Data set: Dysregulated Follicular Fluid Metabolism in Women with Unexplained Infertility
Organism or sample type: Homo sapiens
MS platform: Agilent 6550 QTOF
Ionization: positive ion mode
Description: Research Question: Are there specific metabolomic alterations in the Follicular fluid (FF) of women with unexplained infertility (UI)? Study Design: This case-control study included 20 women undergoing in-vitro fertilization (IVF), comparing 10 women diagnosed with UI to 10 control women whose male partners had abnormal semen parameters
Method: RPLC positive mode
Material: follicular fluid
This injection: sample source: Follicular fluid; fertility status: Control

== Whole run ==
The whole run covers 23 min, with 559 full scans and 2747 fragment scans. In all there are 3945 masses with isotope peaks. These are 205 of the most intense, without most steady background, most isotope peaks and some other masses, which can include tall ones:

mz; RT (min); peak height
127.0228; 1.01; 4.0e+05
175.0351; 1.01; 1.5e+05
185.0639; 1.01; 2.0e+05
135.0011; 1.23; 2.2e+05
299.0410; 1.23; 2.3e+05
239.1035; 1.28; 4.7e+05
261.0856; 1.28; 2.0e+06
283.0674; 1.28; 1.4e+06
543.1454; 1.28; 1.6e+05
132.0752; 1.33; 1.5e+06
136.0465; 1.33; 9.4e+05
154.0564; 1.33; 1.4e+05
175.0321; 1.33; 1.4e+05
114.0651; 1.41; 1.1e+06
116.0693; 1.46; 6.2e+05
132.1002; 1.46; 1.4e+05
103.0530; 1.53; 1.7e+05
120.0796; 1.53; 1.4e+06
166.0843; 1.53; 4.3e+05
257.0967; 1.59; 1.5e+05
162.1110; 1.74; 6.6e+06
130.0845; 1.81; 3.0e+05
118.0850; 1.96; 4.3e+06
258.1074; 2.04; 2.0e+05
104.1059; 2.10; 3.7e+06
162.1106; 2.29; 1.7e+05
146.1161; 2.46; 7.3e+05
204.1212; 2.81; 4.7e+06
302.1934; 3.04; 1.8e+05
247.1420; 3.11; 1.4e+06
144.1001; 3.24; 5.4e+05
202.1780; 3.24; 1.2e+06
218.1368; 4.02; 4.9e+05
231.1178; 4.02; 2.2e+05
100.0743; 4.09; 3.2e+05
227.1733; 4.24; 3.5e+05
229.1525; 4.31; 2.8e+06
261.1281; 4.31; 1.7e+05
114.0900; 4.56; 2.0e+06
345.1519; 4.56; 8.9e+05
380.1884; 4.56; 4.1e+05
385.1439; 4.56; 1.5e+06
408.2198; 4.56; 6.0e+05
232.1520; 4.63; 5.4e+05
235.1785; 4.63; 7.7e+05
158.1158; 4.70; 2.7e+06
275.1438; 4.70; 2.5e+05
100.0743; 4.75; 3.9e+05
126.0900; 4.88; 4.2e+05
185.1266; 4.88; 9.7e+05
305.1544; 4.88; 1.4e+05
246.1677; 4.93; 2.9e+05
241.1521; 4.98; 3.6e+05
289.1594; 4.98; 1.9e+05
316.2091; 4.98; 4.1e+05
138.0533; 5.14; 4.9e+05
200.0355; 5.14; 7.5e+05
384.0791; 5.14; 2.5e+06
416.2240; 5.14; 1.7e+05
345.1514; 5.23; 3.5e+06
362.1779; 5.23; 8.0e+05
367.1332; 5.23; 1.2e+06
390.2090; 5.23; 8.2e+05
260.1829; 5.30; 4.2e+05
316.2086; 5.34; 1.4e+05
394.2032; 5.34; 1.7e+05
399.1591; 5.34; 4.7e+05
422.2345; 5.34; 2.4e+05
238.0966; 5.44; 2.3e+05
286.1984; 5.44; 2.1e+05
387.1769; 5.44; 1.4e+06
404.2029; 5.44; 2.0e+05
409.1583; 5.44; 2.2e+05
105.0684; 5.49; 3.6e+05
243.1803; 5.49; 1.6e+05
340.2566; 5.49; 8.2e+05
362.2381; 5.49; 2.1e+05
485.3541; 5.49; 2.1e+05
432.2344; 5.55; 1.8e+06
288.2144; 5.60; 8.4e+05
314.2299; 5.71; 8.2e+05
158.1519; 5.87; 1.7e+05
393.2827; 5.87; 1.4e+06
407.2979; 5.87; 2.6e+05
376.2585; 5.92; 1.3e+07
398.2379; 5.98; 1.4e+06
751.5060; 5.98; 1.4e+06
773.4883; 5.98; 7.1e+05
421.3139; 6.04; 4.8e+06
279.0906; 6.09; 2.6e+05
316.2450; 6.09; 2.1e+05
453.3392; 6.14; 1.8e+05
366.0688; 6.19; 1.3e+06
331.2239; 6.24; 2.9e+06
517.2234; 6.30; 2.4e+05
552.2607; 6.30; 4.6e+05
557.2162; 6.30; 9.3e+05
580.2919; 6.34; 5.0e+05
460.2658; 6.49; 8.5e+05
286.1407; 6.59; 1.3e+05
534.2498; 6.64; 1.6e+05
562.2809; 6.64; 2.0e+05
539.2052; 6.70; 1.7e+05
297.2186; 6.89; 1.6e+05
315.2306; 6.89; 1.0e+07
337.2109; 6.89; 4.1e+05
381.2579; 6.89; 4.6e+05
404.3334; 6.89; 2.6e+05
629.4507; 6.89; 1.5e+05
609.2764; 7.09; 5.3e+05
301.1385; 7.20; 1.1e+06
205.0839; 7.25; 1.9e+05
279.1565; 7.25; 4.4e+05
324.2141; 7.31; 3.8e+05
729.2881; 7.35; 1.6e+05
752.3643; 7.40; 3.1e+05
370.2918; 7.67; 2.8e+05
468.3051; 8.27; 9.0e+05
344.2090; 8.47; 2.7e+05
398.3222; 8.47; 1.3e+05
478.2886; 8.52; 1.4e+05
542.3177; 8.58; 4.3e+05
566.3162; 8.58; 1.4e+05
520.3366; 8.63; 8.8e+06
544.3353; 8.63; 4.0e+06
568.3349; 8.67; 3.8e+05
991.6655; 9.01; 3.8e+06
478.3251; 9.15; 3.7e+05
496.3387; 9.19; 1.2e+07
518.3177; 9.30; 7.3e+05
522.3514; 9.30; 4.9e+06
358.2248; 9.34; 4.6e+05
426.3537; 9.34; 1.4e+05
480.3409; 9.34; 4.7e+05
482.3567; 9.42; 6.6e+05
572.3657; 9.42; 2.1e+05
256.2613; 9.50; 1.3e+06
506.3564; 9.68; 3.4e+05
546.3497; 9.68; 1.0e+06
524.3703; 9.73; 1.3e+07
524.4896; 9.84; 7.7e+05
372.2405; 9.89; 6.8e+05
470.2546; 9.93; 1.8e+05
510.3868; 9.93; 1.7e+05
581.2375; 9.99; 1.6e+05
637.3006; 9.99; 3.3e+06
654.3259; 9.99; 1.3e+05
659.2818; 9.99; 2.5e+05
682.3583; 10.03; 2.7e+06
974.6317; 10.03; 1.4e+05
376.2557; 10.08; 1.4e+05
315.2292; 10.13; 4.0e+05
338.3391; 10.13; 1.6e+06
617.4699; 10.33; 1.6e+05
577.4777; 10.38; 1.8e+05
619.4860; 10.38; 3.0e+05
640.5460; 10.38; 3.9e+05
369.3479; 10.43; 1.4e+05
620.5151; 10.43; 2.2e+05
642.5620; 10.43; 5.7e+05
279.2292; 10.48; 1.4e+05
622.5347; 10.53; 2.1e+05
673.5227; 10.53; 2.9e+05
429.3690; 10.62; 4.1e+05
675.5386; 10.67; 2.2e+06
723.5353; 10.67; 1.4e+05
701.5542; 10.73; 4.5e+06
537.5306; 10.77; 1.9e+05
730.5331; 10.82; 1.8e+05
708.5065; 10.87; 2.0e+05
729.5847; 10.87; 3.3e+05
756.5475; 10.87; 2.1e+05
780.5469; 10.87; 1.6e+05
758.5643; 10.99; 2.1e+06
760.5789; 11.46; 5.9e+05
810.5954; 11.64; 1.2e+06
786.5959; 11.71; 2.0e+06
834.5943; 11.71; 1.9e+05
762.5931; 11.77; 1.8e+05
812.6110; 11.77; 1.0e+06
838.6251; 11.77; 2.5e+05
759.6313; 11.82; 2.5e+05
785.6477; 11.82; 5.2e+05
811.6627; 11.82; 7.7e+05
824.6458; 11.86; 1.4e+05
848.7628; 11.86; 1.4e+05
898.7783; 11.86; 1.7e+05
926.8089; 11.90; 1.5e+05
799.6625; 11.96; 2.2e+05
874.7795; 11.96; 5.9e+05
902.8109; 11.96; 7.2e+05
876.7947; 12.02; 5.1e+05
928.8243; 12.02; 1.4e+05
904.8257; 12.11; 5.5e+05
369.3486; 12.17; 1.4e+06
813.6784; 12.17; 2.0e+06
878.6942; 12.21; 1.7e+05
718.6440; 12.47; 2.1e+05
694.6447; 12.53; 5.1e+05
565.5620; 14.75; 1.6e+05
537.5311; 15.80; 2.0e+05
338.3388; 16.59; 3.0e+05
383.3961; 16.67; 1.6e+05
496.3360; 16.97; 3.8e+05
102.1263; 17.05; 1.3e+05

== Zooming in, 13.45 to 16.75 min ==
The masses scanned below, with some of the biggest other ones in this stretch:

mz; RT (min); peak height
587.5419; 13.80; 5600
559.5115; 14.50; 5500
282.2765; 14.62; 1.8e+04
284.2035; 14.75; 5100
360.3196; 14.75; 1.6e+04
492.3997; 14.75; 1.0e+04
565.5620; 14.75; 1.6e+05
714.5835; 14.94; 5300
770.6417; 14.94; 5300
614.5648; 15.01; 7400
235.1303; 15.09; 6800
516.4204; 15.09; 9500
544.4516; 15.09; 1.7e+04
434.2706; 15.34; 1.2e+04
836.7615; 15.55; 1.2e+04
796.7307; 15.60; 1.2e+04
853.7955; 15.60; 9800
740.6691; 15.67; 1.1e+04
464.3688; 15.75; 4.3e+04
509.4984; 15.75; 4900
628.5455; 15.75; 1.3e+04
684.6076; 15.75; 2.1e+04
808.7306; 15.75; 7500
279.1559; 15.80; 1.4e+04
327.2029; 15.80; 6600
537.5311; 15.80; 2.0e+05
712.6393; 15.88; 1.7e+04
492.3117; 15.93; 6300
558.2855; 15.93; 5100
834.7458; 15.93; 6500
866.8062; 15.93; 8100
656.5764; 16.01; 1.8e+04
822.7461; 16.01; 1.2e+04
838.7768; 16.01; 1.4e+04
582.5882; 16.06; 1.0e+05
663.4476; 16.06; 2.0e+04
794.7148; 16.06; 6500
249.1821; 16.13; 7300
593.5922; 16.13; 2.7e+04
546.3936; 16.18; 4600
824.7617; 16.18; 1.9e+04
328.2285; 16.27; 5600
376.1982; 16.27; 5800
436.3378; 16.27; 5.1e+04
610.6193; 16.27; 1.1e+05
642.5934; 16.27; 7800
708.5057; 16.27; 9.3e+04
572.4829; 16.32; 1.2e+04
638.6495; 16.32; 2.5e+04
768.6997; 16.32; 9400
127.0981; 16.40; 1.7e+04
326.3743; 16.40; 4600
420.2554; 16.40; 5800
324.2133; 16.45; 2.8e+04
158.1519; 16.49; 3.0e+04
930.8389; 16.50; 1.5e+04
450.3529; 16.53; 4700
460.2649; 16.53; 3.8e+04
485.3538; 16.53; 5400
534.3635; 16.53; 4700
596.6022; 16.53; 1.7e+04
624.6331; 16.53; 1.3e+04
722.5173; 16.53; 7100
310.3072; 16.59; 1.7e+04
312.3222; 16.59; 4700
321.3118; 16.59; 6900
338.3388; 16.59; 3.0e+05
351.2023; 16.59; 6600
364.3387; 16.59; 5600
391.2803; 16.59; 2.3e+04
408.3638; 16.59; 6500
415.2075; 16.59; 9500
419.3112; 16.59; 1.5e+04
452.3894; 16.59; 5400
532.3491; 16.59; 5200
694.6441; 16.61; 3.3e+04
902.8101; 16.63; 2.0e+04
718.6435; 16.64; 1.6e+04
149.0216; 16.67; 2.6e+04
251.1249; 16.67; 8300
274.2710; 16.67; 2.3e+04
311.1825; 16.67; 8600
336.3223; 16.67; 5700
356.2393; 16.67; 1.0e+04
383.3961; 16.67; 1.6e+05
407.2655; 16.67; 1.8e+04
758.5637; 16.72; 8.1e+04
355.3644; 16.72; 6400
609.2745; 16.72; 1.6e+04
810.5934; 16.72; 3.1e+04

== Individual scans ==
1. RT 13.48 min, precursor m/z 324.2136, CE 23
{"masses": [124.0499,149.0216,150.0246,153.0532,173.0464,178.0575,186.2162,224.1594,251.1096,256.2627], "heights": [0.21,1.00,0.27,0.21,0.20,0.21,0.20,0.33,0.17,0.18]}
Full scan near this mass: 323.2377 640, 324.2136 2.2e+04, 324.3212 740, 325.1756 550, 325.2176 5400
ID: Best ion formula, uncertain: C18H30NO4+.

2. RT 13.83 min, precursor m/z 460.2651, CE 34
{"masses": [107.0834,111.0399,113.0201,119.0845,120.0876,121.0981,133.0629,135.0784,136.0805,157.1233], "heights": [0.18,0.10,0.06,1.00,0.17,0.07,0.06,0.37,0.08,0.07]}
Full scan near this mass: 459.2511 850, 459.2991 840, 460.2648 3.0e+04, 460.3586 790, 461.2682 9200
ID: Best ion formula, uncertain: C26H38NO6+. This scan alone may not settle the call. Confidence 0.87.
Peak formulas, by exact mass: m/z 135.0784 C9H11O+; m/z 133.0629 C9H9O+; m/z 119.0845 C9H11+; m/z 107.0834 C8H11+

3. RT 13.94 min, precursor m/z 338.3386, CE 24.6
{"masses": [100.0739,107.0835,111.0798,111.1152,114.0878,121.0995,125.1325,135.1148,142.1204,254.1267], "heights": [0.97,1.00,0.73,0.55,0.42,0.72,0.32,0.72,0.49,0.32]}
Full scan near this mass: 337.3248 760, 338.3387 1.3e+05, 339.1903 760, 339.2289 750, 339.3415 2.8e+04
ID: A weak lead: FA 22:1 amide, C22H43NO, [M+H]+. Confidence 0.66.
Peak formulas, by exact mass: m/z 142.1204 C8H16NO+; m/z 135.1148 C10H15+; m/z 121.0995 C9H13+; m/z 111.1152 C8H15+; m/z 111.0798 C7H11O+; m/z 107.0835 C8H11+; m/z 100.0739 C5H10NO+

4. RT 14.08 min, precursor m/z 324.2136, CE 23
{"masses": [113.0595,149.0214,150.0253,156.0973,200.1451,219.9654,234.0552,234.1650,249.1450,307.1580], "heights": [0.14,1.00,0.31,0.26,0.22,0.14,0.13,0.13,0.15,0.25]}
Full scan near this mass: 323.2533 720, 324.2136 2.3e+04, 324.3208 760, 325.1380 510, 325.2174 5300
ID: Best ion formula, uncertain: C18H30NO4+. Some main peaks are unassigned, so the spectrum may be mixed.

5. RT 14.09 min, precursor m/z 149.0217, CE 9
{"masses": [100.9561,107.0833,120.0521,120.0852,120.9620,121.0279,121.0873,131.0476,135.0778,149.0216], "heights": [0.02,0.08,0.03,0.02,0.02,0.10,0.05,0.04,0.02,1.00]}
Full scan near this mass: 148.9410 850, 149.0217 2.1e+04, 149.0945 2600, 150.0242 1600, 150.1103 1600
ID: Ion formula C8H5O3+; adduct and structure open.

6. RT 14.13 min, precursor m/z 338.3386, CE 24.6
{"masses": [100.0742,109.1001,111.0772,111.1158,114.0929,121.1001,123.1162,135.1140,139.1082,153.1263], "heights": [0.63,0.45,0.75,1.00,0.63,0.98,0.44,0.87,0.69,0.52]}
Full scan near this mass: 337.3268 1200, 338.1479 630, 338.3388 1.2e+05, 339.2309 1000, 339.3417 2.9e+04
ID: A weak lead: FA 22:1 amide, C22H43NO, [M+H]+. Some main peaks are unassigned, so the spectrum may be mixed.

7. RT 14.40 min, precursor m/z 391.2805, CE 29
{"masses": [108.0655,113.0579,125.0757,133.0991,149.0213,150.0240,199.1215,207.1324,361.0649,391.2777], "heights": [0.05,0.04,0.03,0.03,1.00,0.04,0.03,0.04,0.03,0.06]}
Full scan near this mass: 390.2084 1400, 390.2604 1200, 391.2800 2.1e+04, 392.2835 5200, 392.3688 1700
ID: Best ion formula, uncertain: C24H39O4+. Confidence 0.87.
Peak formulas, by exact mass: m/z 391.2777 precursor; m/z 149.0213 C8H5O3+
Structure candidates for C24H38O4 [M+H]+, most likely first: Diisooctyl phthalate, CC(C)CCCCCOC(=O)c1ccccc1C(=O)OCCCCCC(C)C, p=0.04; Di-n-2-propylpentylphthalate, CCCC(CCC)COC(=O)c1ccccc1C(=O)OCC(CCC)CCC, p=0.03; Dioctyl Phthalate, CCCCCCCCOC(=O)c1ccccc1C(=O)OCCCCCCCC, p=0.03; something else, p=0.90

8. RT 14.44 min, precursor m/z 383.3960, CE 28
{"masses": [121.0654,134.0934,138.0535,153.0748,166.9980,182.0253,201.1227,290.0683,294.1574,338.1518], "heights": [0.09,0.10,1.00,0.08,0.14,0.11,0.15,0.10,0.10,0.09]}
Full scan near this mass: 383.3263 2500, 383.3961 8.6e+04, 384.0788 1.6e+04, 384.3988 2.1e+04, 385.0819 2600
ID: No formula scored well. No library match.

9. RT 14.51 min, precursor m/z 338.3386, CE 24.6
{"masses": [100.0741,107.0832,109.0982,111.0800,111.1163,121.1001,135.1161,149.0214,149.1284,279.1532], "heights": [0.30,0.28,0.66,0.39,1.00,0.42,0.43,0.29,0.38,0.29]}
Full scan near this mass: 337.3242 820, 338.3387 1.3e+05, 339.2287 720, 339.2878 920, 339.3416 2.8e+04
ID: Ion formula C22H44NO+; adduct and structure open.

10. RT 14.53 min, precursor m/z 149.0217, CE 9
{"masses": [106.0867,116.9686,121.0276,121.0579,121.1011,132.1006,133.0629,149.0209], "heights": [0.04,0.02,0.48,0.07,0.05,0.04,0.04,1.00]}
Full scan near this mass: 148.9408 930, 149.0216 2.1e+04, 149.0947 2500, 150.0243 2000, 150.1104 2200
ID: Ion formula C8H5O3+; adduct and structure open. This scan alone may not settle the call. Confidence 0.97.
Peak formulas, by exact mass: m/z 149.0209 precursor; m/z 121.0276 C7H5O2+

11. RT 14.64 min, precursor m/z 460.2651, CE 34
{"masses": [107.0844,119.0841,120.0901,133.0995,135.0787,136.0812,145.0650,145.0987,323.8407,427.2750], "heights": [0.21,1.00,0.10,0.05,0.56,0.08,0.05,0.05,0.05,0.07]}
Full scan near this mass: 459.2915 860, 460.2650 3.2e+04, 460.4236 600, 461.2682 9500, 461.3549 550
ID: Ion formula C26H38NO6+; adduct and structure open. This scan alone may not settle the call. Confidence 0.94.
Peak formulas, by exact mass: m/z 145.0987 C11H13+; m/z 135.0787 C9H11O+; m/z 133.0995 C10H13+; m/z 119.0841 C9H11+; m/z 107.0844 C8H11+

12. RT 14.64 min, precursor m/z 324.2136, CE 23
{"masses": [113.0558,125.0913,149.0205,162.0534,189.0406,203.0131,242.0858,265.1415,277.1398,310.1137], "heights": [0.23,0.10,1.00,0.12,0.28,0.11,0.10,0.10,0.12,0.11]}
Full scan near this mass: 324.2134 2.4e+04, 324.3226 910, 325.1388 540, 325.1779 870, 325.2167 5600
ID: Best ion formula, uncertain: C18H30NO4+. Some main peaks are unassigned, so the spectrum may be mixed.

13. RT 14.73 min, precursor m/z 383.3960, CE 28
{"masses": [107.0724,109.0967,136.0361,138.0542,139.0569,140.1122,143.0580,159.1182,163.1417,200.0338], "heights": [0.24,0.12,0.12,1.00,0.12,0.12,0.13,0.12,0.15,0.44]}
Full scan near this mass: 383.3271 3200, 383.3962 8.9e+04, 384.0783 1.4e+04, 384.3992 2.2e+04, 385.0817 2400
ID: Low-mass fragments fit 163.1417 C7H19N2O2+, 143.0580 C9H7N2+, 138.0542 C7H8NO2+. No formula scored well. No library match.

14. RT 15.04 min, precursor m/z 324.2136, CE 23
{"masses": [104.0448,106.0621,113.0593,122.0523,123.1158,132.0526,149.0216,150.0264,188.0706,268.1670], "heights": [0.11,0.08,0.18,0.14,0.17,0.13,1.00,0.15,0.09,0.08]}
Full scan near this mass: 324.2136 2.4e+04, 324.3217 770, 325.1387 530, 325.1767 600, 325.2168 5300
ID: Best ion formula, uncertain: C18H30NO4+. Confidence 0.83.
Peak formulas, by exact mass: m/z 149.0216 C8H5O3+; m/z 123.1158 C9H15+; m/z 113.0593 C6H9O2+

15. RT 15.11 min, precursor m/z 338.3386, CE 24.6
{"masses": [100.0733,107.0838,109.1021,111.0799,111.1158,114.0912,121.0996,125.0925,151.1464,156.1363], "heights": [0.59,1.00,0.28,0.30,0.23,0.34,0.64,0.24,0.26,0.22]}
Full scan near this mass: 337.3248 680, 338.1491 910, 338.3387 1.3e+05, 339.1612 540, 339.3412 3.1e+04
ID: Ion formula C22H44NO+; adduct and structure open. This scan alone may not settle the call.

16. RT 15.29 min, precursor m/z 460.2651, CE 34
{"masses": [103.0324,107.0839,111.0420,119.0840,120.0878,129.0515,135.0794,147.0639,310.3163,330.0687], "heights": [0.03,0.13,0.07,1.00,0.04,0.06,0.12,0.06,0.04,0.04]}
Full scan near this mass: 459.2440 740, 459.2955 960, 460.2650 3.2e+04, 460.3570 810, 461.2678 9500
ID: Ion formula C26H38NO6+; adduct and structure open. This scan alone may not settle the call. Confidence 0.91.
Peak formulas, by exact mass: m/z 147.0639 C6H11O4+; m/z 135.0794 C9H11O+; m/z 119.0840 C9H11+; m/z 111.0420 C6H7O2+; m/z 107.0839 C8H11+

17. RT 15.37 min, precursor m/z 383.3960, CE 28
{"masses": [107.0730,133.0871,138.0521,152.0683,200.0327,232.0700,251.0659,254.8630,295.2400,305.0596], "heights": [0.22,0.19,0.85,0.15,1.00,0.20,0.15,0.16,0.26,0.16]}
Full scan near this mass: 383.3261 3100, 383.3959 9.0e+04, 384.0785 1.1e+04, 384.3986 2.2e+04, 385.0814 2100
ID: No formula scored well. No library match.

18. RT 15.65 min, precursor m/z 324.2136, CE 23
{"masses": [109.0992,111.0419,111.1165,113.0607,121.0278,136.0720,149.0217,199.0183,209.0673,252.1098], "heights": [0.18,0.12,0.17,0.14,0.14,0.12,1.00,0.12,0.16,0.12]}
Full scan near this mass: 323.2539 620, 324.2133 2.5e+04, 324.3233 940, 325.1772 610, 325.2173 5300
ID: Best ion formula, uncertain: C18H30NO4+. Confidence 0.87.
Peak formulas, by exact mass: m/z 149.0217 C8H5O3+; m/z 121.0278 C7H5O2+; m/z 111.0419 C6H7O2+; m/z 109.0992 C8H13+

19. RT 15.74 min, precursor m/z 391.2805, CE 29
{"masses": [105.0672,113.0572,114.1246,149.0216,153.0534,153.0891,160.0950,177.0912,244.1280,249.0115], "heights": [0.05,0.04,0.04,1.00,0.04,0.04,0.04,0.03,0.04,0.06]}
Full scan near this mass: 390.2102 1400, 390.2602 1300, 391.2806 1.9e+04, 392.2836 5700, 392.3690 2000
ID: Ion formula C24H39O4+; adduct and structure open. Confidence 0.91.
Peak formulas, by exact mass: m/z 153.0891 C9H13O2+; m/z 153.0534 C8H9O3+; m/z 149.0216 C8H5O3+
Structure candidates for C24H38O4 [M+H]+, most likely first: Diisooctyl phthalate, CC(C)CCCCCOC(=O)c1ccccc1C(=O)OCCCCCC(C)C, p=0.04; Dioctyl Phthalate, CCCCCCCCOC(=O)c1ccccc1C(=O)OCCCCCCCC, p=0.04; Di-n-2-propylpentylphthalate, CCCC(CCC)COC(=O)c1ccccc1C(=O)OCC(CCC)CCC, p=0.04; something else, p=0.88

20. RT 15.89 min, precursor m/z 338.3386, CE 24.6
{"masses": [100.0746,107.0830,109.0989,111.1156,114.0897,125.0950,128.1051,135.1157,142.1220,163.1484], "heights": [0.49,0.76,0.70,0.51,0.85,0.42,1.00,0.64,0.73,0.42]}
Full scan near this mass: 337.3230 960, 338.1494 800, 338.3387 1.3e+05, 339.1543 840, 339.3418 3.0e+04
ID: A weak lead: FA 20:1 amide of dimethylamine, C22H43NO, [M+H]+. Confidence 0.80.
Peak formulas, by exact mass: m/z 142.1220 C8H16NO+; m/z 135.1157 C10H15+; m/z 128.1051 C7H14NO+; m/z 125.0950 C8H13O+; m/z 114.0897 C6H12NO+; m/z 111.1156 C8H15+; m/z 109.0989 C8H13+; m/z 100.0746 C5H10NO+

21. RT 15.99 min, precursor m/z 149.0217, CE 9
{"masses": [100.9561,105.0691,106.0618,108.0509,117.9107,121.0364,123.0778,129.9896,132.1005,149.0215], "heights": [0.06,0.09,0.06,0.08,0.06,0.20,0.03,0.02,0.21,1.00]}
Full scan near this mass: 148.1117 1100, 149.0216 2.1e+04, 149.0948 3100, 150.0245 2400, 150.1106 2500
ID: Ion formula C8H5O3+; adduct and structure open. This scan alone may not settle the call.

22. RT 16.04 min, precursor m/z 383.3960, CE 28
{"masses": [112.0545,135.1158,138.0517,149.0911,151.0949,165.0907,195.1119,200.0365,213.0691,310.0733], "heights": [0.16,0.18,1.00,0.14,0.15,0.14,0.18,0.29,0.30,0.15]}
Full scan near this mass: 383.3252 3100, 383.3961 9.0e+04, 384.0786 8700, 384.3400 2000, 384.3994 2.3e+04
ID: Low-mass fragments fit 135.1158 C10H15+. No formula scored well. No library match.

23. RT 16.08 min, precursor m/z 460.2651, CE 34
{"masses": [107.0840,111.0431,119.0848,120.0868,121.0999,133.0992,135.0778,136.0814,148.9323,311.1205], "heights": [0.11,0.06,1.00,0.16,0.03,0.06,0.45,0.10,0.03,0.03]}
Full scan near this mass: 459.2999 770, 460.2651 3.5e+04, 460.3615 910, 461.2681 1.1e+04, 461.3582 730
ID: Ion formula C26H38NO6+; adduct and structure open. This scan alone may not settle the call. Confidence 0.92.
Peak formulas, by exact mass: m/z 133.0992 C10H13+; m/z 119.0848 C9H11+; m/z 111.0431 C6H7O2+; m/z 107.0840 C8H11+

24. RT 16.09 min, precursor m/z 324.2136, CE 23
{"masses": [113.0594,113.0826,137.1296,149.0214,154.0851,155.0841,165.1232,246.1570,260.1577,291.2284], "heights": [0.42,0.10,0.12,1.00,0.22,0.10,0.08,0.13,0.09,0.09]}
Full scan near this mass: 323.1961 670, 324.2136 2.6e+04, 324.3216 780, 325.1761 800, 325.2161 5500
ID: Best ion formula, uncertain: C18H30NO4+. Confidence 0.60.
Peak formulas, by exact mass: m/z 155.0841 C12H11+; m/z 154.0851 C8H12NO2+; m/z 149.0214 C8H5O3+

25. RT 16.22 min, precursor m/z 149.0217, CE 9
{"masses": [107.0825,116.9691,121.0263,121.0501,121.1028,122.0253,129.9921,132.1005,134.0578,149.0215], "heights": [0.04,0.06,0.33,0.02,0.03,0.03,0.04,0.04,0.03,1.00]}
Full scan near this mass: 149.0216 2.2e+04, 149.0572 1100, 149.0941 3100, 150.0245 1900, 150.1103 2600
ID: Ion formula C8H5O3+; adduct and structure open. This scan alone may not settle the call. Confidence 0.98.
Peak formulas, by exact mass: m/z 149.0215 precursor; m/z 121.0263 C7H5O2+

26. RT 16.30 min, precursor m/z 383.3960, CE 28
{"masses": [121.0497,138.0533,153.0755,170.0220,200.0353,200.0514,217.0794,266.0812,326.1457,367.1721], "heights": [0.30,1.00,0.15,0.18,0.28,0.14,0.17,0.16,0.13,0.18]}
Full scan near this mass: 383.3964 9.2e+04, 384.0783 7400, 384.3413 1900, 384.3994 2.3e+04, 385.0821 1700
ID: No formula scored well. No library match.

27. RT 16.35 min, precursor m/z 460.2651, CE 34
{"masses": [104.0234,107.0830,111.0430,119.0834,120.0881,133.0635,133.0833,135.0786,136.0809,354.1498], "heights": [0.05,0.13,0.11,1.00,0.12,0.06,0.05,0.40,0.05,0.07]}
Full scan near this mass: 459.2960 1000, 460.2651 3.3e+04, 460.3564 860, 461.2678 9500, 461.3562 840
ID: Ion formula C26H38NO6+; adduct and structure open. Confidence 0.95.
Peak formulas, by exact mass: m/z 135.0786 C9H11O+; m/z 133.0635 C9H9O+; m/z 119.0834 C9H11+; m/z 111.0430 C6H7O2+

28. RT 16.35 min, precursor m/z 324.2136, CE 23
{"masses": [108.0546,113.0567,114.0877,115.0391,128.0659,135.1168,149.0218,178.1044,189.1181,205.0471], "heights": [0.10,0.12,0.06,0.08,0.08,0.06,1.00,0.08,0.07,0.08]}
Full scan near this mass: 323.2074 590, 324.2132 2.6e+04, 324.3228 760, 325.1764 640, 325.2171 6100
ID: Ion formula C18H30NO4+; adduct and structure open. This scan alone may not settle the call. Confidence 0.93.
Peak formulas, by exact mass: m/z 178.1044 C7H16NO4+; m/z 149.0218 C8H5O3+

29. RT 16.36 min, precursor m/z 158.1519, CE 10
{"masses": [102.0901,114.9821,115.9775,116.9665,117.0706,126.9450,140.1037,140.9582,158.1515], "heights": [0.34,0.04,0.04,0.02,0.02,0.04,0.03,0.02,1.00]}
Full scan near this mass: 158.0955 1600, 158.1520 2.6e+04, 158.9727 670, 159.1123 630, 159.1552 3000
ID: C9H20NO+; most likely C9H19NO as [M+H]+. No structure assigned. This scan alone may not settle the call. Confidence 0.81.
Peak formulas, by exact mass: m/z 158.1515 precursor; m/z 102.0901 C5H12NO+

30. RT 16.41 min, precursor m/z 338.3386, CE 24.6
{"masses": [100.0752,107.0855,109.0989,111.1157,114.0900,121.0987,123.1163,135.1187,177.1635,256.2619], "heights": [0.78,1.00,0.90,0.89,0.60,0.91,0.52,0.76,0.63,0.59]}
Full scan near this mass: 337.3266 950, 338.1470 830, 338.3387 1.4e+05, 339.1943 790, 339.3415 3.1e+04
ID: Ion formula C22H44NO+; adduct and structure open.

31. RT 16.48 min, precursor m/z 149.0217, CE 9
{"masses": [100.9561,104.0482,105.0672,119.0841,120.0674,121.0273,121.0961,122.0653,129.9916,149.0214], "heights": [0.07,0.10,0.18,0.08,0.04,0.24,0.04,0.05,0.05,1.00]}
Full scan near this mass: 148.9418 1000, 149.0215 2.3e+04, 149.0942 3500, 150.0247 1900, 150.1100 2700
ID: Best ion formula, uncertain: C8H5O3+. Possibly formed in the source.

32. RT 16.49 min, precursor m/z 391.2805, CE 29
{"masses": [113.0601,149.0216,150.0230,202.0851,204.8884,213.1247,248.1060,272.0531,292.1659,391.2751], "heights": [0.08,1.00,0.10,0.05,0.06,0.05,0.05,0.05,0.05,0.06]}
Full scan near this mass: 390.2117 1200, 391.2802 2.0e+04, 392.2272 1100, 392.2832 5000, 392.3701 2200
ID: [M+H]+ of C24H38O4; a weak lead is Dioctyl Phthalate, CCCCCCCCOC(=O)c1ccccc1C(=O)OCCCCCCCC or something close to it. Confidence 0.55. Class: Benzene and substituted derivatives.
Peak formulas, by exact mass: m/z 391.2751 precursor; m/z 213.1247 C15H17O+; m/z 149.0216 C8H5O3+

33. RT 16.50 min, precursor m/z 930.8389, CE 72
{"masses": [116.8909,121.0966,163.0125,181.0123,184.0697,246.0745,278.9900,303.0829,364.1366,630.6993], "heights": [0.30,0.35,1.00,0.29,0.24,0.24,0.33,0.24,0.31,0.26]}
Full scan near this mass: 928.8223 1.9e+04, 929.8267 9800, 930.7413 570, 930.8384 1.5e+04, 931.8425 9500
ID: Best ion formula, uncertain: C59H112NO6+.

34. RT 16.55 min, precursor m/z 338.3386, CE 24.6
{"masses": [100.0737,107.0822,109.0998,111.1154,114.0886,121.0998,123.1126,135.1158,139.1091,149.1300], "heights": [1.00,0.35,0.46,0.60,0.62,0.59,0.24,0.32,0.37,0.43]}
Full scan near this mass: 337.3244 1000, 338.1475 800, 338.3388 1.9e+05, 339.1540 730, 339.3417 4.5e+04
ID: A weak lead: FA 22:1 amide, C22H43NO, [M+H]+. Confidence 0.51.
Peak formulas, by exact mass: m/z 149.1300 C11H17+; m/z 135.1158 C10H15+; m/z 121.0998 C9H13+; m/z 111.1154 C8H15+; m/z 109.0998 C8H13+; m/z 100.0737 C5H10NO+

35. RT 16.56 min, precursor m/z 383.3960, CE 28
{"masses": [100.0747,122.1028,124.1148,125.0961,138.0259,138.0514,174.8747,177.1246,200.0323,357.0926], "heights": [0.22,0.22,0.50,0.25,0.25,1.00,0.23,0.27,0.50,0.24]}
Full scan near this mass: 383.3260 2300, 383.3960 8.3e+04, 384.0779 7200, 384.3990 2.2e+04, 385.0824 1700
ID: Low-mass fragments fit 100.0747 C5H10NO+. No formula scored well. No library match.

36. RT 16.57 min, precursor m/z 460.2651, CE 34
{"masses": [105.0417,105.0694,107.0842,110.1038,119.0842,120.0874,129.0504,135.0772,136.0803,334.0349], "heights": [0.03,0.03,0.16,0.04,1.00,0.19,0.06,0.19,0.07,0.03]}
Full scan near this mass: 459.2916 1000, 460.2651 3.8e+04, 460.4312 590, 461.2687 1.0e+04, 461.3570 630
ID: Ion formula C26H38NO6+; adduct and structure open. This scan alone may not settle the call. Confidence 0.93.
Peak formulas, by exact mass: m/z 119.0842 C9H11+; m/z 107.0842 C8H11+

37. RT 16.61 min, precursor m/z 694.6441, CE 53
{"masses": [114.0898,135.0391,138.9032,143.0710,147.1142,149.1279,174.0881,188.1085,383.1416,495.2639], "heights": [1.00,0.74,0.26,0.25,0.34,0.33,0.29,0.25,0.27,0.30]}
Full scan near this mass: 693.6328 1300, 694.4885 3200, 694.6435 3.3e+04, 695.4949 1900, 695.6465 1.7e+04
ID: Best ion formula, uncertain: C47H84NO2+. Some main peaks are unassigned, so the spectrum may be mixed.

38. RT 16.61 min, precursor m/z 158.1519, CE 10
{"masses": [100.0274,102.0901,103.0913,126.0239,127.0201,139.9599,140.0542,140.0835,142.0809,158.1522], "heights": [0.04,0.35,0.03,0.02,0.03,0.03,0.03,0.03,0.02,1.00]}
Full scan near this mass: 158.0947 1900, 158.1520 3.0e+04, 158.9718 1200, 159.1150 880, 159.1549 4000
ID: C9H20NO+; most likely C9H19NO as [M+H]+. No structure assigned. This scan alone may not settle the call. Confidence 0.92.
Peak formulas, by exact mass: m/z 158.1522 precursor; m/z 102.0901 C5H12NO+
Structure candidates for C9H19NO [M+H]+, most likely first: N-(2-methylpropyl)pentanamide, CCCCC(=O)NCC(C)C, p=0.05; N,N-dibutylformamide, CCCCN(C=O)CCCC, p=0.03; 3-methyl-N-(2-methylpropyl)butanamide, CC(C)CNC(=O)CC(C)C, p=0.03; something else, p=0.89

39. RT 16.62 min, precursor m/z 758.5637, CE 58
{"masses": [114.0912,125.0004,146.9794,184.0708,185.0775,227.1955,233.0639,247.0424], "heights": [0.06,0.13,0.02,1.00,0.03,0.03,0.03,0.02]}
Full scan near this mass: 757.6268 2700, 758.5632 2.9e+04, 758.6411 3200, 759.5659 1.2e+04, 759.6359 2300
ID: [M+H]+ of PC 34:2, C42H80NO8P. Confidence 0.94.
Peak formulas, by exact mass: m/z 184.0708 C5H15NO4P+

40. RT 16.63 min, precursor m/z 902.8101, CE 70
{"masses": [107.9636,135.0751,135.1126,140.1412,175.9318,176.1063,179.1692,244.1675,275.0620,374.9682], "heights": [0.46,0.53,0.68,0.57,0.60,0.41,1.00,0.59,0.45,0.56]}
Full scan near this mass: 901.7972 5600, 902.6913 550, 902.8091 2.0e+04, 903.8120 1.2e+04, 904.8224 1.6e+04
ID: Best ion formula, uncertain: C57H108NO6+. Some main peaks are unassigned, so the spectrum may be mixed.

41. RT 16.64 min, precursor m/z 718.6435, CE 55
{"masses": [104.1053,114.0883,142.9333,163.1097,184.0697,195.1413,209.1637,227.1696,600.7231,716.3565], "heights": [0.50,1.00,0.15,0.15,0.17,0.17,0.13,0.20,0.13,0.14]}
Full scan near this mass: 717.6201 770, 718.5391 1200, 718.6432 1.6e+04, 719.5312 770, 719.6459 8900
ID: Low-mass fragments fit 104.1053 C5H14NO+. No formula scored well. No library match.

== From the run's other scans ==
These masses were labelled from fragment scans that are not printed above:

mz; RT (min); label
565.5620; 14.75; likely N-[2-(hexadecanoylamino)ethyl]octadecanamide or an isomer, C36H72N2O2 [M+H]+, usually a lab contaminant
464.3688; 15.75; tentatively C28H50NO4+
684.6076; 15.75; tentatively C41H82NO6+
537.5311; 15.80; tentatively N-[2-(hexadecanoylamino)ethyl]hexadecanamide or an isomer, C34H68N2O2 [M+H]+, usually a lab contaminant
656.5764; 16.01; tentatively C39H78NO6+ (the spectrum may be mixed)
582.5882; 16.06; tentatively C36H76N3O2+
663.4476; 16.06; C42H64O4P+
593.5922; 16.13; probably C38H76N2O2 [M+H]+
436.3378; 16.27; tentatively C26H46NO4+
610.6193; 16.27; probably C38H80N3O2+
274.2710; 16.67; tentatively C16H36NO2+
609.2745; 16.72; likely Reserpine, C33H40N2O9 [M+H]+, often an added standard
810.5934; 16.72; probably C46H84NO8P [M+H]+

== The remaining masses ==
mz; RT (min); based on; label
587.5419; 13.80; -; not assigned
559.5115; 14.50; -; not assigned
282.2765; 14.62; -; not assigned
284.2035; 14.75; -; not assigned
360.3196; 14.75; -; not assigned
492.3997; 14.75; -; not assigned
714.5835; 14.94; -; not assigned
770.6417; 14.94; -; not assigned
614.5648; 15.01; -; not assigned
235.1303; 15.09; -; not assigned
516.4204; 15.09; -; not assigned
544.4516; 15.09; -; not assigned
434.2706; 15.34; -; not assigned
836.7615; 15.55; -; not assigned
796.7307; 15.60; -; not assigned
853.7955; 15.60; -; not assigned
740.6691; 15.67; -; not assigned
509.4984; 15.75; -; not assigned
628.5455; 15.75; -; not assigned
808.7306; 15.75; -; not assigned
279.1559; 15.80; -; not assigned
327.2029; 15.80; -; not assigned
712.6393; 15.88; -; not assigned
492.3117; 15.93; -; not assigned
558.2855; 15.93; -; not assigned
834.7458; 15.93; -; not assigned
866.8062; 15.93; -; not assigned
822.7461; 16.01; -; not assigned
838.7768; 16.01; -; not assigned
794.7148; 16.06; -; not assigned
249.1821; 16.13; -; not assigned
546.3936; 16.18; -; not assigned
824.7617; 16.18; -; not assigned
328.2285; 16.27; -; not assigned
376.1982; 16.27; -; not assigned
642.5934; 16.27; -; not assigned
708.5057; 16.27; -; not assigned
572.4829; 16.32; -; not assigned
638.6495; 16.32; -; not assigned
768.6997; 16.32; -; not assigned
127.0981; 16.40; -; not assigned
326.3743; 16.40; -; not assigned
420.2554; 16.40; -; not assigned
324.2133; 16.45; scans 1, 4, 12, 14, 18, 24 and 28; tentatively C18H30NO4+
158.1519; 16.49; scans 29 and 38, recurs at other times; probably C9H19NO [M+H]+ (perhaps background, or a peak's tail)
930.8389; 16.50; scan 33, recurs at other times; tentatively C59H112NO6+ (perhaps background, or a peak's tail)
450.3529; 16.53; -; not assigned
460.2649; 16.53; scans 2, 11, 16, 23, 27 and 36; tentatively C26H38NO6+
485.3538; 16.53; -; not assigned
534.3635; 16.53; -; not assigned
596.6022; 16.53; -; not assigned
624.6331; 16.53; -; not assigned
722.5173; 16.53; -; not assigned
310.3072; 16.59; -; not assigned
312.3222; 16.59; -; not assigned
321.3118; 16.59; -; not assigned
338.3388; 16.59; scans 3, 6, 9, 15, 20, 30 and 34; tentatively FA 22:1 amide, C22H43NO [M+H]+, usually a lab contaminant
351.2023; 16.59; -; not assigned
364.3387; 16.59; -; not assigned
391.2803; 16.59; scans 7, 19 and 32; tentatively Dioctyl Phthalate or an isomer, C24H38O4 [M+H]+, usually a lab contaminant
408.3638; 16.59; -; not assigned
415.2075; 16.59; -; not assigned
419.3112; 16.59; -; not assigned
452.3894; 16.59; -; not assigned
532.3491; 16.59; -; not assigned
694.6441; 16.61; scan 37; tentatively C47H84NO2+ (the spectrum may be mixed)
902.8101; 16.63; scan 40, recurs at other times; tentatively C57H108NO6+ (the spectrum may be mixed) (perhaps background, or a peak's tail)
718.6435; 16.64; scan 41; not assigned
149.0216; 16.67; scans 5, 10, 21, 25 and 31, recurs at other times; probably C8H5O3+ (perhaps background, or a peak's tail)
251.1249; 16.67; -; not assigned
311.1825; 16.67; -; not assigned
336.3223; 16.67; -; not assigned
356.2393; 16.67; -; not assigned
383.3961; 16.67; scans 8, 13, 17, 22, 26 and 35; not assigned
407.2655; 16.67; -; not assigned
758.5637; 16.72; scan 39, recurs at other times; PC 34:2, C42H80NO8P [M+H]+ (perhaps background, or a peak's tail)
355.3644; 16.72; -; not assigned